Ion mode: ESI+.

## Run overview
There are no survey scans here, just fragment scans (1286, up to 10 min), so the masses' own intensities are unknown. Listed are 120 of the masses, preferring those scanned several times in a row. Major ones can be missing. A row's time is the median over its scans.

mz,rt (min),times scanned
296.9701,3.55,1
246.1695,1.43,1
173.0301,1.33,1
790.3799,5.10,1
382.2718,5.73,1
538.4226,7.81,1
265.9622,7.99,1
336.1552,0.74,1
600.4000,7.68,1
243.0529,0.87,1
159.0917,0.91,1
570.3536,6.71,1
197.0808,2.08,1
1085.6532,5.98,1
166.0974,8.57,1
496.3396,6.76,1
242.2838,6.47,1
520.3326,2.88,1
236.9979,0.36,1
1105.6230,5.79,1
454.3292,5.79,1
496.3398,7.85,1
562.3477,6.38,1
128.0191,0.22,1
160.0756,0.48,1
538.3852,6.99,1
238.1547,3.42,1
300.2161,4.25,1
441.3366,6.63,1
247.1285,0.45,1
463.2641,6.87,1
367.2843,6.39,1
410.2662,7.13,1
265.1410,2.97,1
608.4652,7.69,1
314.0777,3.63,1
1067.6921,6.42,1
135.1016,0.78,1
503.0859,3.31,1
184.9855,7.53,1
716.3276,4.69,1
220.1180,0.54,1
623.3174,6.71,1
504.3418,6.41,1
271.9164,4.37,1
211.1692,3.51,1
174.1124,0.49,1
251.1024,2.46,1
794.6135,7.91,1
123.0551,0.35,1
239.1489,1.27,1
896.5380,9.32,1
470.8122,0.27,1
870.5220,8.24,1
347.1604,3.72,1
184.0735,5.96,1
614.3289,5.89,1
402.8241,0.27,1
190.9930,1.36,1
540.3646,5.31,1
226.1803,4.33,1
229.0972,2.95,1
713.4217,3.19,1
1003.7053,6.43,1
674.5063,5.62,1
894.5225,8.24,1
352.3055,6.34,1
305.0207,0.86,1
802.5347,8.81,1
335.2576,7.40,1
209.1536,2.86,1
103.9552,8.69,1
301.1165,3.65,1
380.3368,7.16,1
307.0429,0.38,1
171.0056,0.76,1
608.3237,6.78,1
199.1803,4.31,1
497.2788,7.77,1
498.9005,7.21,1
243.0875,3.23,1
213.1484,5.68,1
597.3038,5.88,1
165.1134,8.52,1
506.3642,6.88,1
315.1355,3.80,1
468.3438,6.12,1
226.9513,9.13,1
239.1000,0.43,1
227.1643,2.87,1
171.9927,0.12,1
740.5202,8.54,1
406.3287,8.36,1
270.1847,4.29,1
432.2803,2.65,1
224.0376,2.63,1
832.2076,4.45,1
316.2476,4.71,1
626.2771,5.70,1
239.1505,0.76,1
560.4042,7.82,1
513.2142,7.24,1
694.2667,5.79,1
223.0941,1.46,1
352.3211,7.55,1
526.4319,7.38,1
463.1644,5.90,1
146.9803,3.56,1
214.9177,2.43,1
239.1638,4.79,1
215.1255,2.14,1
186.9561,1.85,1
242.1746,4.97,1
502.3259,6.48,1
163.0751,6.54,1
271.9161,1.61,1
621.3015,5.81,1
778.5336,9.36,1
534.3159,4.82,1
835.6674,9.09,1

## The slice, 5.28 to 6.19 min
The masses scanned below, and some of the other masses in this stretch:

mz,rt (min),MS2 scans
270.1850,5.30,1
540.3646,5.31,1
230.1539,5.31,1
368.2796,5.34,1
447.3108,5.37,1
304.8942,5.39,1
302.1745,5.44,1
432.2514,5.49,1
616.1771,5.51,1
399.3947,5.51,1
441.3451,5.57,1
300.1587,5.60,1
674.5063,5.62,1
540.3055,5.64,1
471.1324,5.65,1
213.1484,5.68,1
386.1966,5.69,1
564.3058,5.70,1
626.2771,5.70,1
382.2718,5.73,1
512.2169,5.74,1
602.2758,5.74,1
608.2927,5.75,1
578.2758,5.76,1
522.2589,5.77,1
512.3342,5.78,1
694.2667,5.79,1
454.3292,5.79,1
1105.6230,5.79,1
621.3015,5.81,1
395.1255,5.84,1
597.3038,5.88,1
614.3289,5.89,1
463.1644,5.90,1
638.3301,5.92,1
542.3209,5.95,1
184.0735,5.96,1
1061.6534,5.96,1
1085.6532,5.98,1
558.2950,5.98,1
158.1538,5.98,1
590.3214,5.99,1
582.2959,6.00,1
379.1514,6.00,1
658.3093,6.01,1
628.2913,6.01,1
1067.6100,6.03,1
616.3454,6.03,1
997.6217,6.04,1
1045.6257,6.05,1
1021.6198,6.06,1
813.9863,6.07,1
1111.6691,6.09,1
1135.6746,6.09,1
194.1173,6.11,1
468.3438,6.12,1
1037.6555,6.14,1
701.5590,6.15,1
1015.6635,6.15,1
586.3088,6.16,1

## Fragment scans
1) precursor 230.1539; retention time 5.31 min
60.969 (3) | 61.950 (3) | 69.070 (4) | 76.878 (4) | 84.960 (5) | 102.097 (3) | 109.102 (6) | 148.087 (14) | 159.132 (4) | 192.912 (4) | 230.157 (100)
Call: Fragments with one fitting formula: 109.102 C8H13+, 69.070 C5H9+.

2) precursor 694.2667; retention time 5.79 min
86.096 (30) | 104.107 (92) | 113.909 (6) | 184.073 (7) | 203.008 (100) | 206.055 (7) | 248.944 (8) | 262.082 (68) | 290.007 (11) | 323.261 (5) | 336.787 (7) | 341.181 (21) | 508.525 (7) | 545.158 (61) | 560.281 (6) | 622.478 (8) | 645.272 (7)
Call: Fragments with one fitting formula: 104.107 C5H14NO+, 86.096 C5H12N+. Commonly read as 104.107 (choline), though other structures fit. Ranked ion formulas (unconfirmed): C28H44N3O17+, score 0.39.

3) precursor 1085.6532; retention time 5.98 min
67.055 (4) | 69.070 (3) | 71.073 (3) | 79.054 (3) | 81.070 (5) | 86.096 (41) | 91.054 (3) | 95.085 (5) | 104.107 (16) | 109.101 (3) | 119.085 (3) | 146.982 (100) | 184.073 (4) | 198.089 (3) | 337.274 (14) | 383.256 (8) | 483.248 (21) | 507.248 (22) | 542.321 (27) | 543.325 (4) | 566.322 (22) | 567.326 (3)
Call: Fragments with one fitting formula: 104.107 C5H14NO+, 95.085 C7H11+, 86.096 C5H12N+, 81.070 C6H9+. Commonly read as 104.107 (choline), though other structures fit.

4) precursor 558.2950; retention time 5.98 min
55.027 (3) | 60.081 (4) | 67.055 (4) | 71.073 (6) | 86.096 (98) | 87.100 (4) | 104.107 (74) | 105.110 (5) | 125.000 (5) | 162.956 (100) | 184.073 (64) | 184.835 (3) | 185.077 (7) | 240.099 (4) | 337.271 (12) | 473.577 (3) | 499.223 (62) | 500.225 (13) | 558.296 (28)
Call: Likely the lipid LPC 18:2 (C26H50NO7P, [M+K]+). Confidence 0.81.
Peaks: 60.081: C3H10N+; 67.055: C5H7+; 86.096: C5H12N+; 104.107: C5H14NO+; 162.956: C2H5KO4P+; 499.223: C23H41KO7P+ (C3H9N lost); 558.296: C26H50KNO7P+ (precursor)

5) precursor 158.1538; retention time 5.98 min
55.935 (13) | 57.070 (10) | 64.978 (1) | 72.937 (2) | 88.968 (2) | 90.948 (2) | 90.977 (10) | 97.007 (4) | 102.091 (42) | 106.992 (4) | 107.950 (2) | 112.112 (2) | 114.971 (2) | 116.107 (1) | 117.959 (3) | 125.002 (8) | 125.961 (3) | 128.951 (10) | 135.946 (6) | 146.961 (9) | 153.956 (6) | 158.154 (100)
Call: Likely formula C9H19NO ([M+H]+, ion C9H20NO+).

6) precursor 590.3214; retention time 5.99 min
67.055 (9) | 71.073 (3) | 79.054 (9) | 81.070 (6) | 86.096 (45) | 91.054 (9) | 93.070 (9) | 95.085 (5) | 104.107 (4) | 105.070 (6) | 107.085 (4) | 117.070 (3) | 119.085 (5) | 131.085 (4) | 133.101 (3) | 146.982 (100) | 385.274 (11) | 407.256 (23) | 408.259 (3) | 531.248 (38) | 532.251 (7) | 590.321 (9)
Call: A weak lead: LPC 22:6, C30H50NO7P, [M+Na]+. Confidence 0.60.
Peaks: 67.055: C5H7+; 79.054: C6H7+; 81.070: C6H9+; 86.096: C5H12N+; 91.054: C7H7+; 93.070: C7H9+; 95.085: C7H11+; 104.107: C5H14NO+; 105.070: C8H9+; 119.085: C9H11+; 131.085: C10H11+; 146.982: C2H5NaO4P+; 385.274: C25H37O3+; 531.248: C27H41NaO7P+ (C3H9N lost); 590.321: C30H50NNaO7P+ (precursor)

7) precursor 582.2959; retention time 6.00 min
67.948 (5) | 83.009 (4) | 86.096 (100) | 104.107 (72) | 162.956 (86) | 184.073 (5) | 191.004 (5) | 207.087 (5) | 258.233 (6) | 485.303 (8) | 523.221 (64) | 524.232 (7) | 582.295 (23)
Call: Likely the lipid LPC 20:4 (C28H50NO7P, [M+K]+). A better scan would help confirm this. Confidence 0.71.
Peaks: 86.096: C5H12N+; 104.107: C5H14NO+; 162.956: C2H5KO4P+; 523.221: C25H41KO7P+ (C3H9N lost); 582.295: C28H50KNO7P+ (precursor)

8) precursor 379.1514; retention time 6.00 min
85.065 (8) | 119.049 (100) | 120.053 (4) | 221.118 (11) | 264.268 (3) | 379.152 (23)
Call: Likely formula C21H24O5 ([M+Na]+, ion C21H24NaO5+). Confidence 0.84. Class: Benzene and substituted derivatives.
Peaks: 85.065: C5H9O+; 119.049: C8H7O+; 221.118: C13H17O3+; 379.152: C21H24NaO5+ (precursor)

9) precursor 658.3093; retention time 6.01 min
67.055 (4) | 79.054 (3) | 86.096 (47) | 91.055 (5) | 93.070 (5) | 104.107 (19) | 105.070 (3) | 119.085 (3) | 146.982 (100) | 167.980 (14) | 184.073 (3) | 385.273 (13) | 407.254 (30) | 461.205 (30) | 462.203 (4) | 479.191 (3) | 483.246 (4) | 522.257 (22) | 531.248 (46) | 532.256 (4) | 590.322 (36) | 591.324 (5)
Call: Fragments with one fitting formula: 104.107 C5H14NO+, 86.096 C5H12N+. Commonly read as 104.107 (choline), though other structures fit.

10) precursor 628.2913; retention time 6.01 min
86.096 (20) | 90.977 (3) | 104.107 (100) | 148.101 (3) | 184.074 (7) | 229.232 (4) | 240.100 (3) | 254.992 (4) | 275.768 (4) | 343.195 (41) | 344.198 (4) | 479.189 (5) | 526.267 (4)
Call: Fragments with one fitting formula: 104.107 C5H14NO+, 86.096 C5H12N+. Commonly read as 104.107 (choline), though other structures fit.

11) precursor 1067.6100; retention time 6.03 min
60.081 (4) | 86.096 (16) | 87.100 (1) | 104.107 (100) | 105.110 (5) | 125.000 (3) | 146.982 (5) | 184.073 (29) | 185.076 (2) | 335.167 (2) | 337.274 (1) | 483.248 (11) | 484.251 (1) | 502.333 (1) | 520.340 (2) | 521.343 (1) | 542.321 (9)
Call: Fragments with one fitting formula: 104.107 C5H14NO+, 86.096 C5H12N+. Commonly read as 104.107 (choline), though other structures fit.

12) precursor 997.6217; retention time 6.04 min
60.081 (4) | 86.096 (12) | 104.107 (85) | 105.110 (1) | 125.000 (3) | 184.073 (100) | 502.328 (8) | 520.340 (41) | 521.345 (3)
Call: Fragments with one fitting formula: 104.107 C5H14NO+, 86.096 C5H12N+. Commonly read as 104.107 (choline), though other structures fit.

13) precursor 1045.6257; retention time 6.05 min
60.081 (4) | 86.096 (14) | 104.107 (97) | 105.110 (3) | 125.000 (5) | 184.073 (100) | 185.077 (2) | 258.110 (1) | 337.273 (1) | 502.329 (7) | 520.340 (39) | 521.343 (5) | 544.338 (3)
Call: Fragments with one fitting formula: 104.107 C5H14NO+, 86.096 C5H12N+. Commonly read as 104.107 (choline), though other structures fit.

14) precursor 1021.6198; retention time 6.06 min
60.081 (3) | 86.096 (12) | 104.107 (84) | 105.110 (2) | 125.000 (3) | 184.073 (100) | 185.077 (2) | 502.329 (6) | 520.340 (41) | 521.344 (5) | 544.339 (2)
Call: Fragments with one fitting formula: 104.107 C5H14NO+, 86.096 C5H12N+. Commonly read as 104.107 (choline), though other structures fit.

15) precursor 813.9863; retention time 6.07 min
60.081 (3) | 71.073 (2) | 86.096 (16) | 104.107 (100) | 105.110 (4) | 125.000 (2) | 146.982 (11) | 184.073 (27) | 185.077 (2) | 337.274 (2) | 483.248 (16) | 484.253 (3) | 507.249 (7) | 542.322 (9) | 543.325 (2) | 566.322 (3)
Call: Fragments with one fitting formula: 104.107 C5H14NO+, 86.096 C5H12N+. Commonly read as 104.107 (choline), though other structures fit.

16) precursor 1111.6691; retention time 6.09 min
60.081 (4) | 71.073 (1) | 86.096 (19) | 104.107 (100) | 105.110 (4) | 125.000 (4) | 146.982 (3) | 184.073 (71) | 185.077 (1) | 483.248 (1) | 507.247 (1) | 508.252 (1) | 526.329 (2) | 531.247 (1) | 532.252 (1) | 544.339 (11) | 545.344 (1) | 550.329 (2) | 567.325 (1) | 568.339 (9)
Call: A weak lead: LPC 21:5, C29H50NO7P, [2M+H]+. Another ion of the same compound would help confirm this. Confidence 0.81.
Peaks: 60.081: C3H10N+; 86.096: C5H12N+; 104.107: C5H14NO+; 184.073: C5H15NO4P+

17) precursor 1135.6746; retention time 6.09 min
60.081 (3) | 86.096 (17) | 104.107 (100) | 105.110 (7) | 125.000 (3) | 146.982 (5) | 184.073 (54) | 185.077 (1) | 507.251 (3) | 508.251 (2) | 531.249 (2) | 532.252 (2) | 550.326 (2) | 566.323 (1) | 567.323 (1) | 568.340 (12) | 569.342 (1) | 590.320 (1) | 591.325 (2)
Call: Likely the lipid LPC 22:6 (C30H50NO7P, [2M+H]+). Another ion of the same compound would help confirm this. Confidence 0.78.
Peaks: 86.096: C5H12N+; 104.107: C5H14NO+; 184.073: C5H15NO4P+

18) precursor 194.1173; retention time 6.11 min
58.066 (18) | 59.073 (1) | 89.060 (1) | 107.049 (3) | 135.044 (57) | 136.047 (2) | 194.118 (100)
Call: [M]+ of C11H16NO2; best candidate, uncertain: (4-carboxyphenyl)methyl-trimethylazanium, C[N+](C)(C)Cc1ccc(C(=O)O)cc1. Confidence 0.58.
Peaks: 58.066: C3H8N+; 107.049: C7H7O+ (C4H9NO lost); 135.044: C8H7O2+ (C3H9N lost); 194.118: C11H16NO2+ (precursor)
Candidates for C11H16NO2 [M]+, with the chance of each: (4-carboxyphenyl)methyl-trimethylazanium, C[N+](C)(C)Cc1ccc(C(=O)O)cc1: 58%; (3-carboxyphenyl)methyl-trimethylazanium, C[N+](C)(C)Cc1cccc(C(=O)O)c1: 6%; none of these: 36%

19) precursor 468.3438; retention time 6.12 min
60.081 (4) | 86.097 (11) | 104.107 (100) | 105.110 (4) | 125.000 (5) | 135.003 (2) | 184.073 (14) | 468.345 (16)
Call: Likely the lipid LPC O-15:0 (C23H50NO6P, [M+H]+). Confidence 0.83.
Peaks: 86.097: C5H12N+; 104.107: C5H14NO+; 125.000: C2H6O4P+; 184.073: C5H15NO4P+; 468.345: C23H51NO6P+ (precursor)

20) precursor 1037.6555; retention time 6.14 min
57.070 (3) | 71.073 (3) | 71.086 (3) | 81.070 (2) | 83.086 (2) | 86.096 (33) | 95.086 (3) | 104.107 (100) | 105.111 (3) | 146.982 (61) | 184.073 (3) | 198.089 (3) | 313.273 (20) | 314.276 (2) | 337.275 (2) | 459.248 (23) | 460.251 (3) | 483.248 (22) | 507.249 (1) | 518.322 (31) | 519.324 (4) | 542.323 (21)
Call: A weak lead: LPC 17:1, C25H50NO7P, [2M+Na]+. Another ion of the same compound would help confirm this. Confidence 0.59.
Peaks: 86.096: C5H12N+; 104.107: C5H14NO+; 146.982: C2H5NaO4P+; 518.322: C24H50NNaO7P+

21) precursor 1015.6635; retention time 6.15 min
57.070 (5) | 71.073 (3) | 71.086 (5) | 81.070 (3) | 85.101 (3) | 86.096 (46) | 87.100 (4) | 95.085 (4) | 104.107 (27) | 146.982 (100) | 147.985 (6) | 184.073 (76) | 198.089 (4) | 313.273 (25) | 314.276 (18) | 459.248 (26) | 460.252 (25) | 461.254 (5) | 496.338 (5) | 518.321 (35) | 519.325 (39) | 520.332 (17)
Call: Best ion formula, uncertain: C48H100N2NaO14P2+. The selected precursor is its M+2 isotope peak. Confidence 0.67.

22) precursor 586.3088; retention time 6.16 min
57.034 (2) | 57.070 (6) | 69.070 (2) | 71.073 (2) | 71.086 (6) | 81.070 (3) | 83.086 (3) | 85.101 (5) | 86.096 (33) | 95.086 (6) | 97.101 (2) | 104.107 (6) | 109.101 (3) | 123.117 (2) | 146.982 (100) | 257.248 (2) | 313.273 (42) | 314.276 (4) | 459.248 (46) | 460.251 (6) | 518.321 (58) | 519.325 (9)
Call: Fragments with one fitting formula: 104.107 C5H14NO+, 95.086 C7H11+, 86.096 C5H12N+, 85.101 C6H13+, 71.086 C5H11+, 57.070 C4H9+. Commonly read as 86.096 (leucine or isoleucine immonium), though other structures fit.

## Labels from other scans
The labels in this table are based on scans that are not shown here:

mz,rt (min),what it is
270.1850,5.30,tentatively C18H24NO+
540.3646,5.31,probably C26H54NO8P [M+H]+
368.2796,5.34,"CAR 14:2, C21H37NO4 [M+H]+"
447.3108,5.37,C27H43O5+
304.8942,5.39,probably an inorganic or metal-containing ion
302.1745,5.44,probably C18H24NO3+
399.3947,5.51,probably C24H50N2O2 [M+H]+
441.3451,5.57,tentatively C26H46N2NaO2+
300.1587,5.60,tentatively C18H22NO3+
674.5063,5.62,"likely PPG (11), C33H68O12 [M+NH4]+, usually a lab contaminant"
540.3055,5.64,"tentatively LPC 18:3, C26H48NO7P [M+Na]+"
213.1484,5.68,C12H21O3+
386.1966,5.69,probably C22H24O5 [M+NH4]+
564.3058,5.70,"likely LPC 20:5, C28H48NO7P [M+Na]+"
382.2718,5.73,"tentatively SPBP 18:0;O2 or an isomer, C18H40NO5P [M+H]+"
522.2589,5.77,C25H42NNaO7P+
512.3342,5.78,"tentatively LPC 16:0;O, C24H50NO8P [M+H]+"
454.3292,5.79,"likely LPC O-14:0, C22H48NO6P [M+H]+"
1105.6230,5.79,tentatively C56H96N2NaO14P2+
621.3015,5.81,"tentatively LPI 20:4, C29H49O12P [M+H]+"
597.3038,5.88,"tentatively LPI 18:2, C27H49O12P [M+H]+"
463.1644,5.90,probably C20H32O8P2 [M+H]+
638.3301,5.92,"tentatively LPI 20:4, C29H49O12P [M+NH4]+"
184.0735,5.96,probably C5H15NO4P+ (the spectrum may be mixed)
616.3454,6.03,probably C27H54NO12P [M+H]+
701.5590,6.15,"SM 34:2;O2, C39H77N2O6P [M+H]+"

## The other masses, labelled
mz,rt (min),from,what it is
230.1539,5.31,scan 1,unlabelled
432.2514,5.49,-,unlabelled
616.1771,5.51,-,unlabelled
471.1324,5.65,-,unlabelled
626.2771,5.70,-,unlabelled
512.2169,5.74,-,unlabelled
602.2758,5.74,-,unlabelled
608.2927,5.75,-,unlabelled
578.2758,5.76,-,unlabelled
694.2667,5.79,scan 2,unlabelled
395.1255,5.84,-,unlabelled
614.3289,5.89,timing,probably [M+NH4]+ of the molecule that gives 597.3038 (tentatively LPI 18:2)
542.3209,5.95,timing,probably [M+Na]+ of the molecule that gives 558.2950 (likely LPC 18:2)
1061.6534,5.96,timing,probably [2M+Na]+ of the molecule that gives 558.2950 (likely LPC 18:2)
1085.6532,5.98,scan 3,unlabelled
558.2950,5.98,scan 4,"likely LPC 18:2, C26H50NO7P [M+K]+"
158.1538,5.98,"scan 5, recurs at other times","probably C9H19NO [M+H]+ (perhaps background, or a peak's tail)"
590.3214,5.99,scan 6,"tentatively LPC 22:6, C30H50NO7P [M+Na]+"
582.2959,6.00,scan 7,"likely LPC 20:4, C28H50NO7P [M+K]+"
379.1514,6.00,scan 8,probably C21H24O5 [M+Na]+
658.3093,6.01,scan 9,unlabelled
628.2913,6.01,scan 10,unlabelled
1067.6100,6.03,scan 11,unlabelled
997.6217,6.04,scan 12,unlabelled
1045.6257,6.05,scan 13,unlabelled
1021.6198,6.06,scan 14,unlabelled
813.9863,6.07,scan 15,unlabelled
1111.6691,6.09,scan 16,"tentatively LPC 21:5, C29H50NO7P [2M+H]+"
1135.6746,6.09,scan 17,"likely LPC 22:6, C30H50NO7P [2M+H]+"
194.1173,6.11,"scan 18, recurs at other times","tentatively (4-carboxyphenyl)methyl-trimethylazanium, C11H16NO2 [M]+, usually a lab contaminant (perhaps background, or a peak's tail)"
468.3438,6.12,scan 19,"likely LPC O-15:0, C23H50NO6P [M+H]+"
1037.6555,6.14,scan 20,"tentatively LPC 17:1, C25H50NO7P [2M+Na]+, often an added standard"
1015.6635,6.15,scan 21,perhaps an isotope peak of C48H100N2NaO14P2+
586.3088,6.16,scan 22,unlabelled

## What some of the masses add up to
- At 5.88 min, 2 masses probably come from one molecule, tentatively LPI 18:2 (C27H49O12P): 597.3038 [M+H]+ and 614.3289 [M+NH4]+.
- At 5.98 min, 3 masses probably come from one molecule, likely LPC 18:2 (C26H50NO7P): 558.2950 [M+K]+, 542.3209 [M+Na]+ and 1061.6534 [2M+Na]+.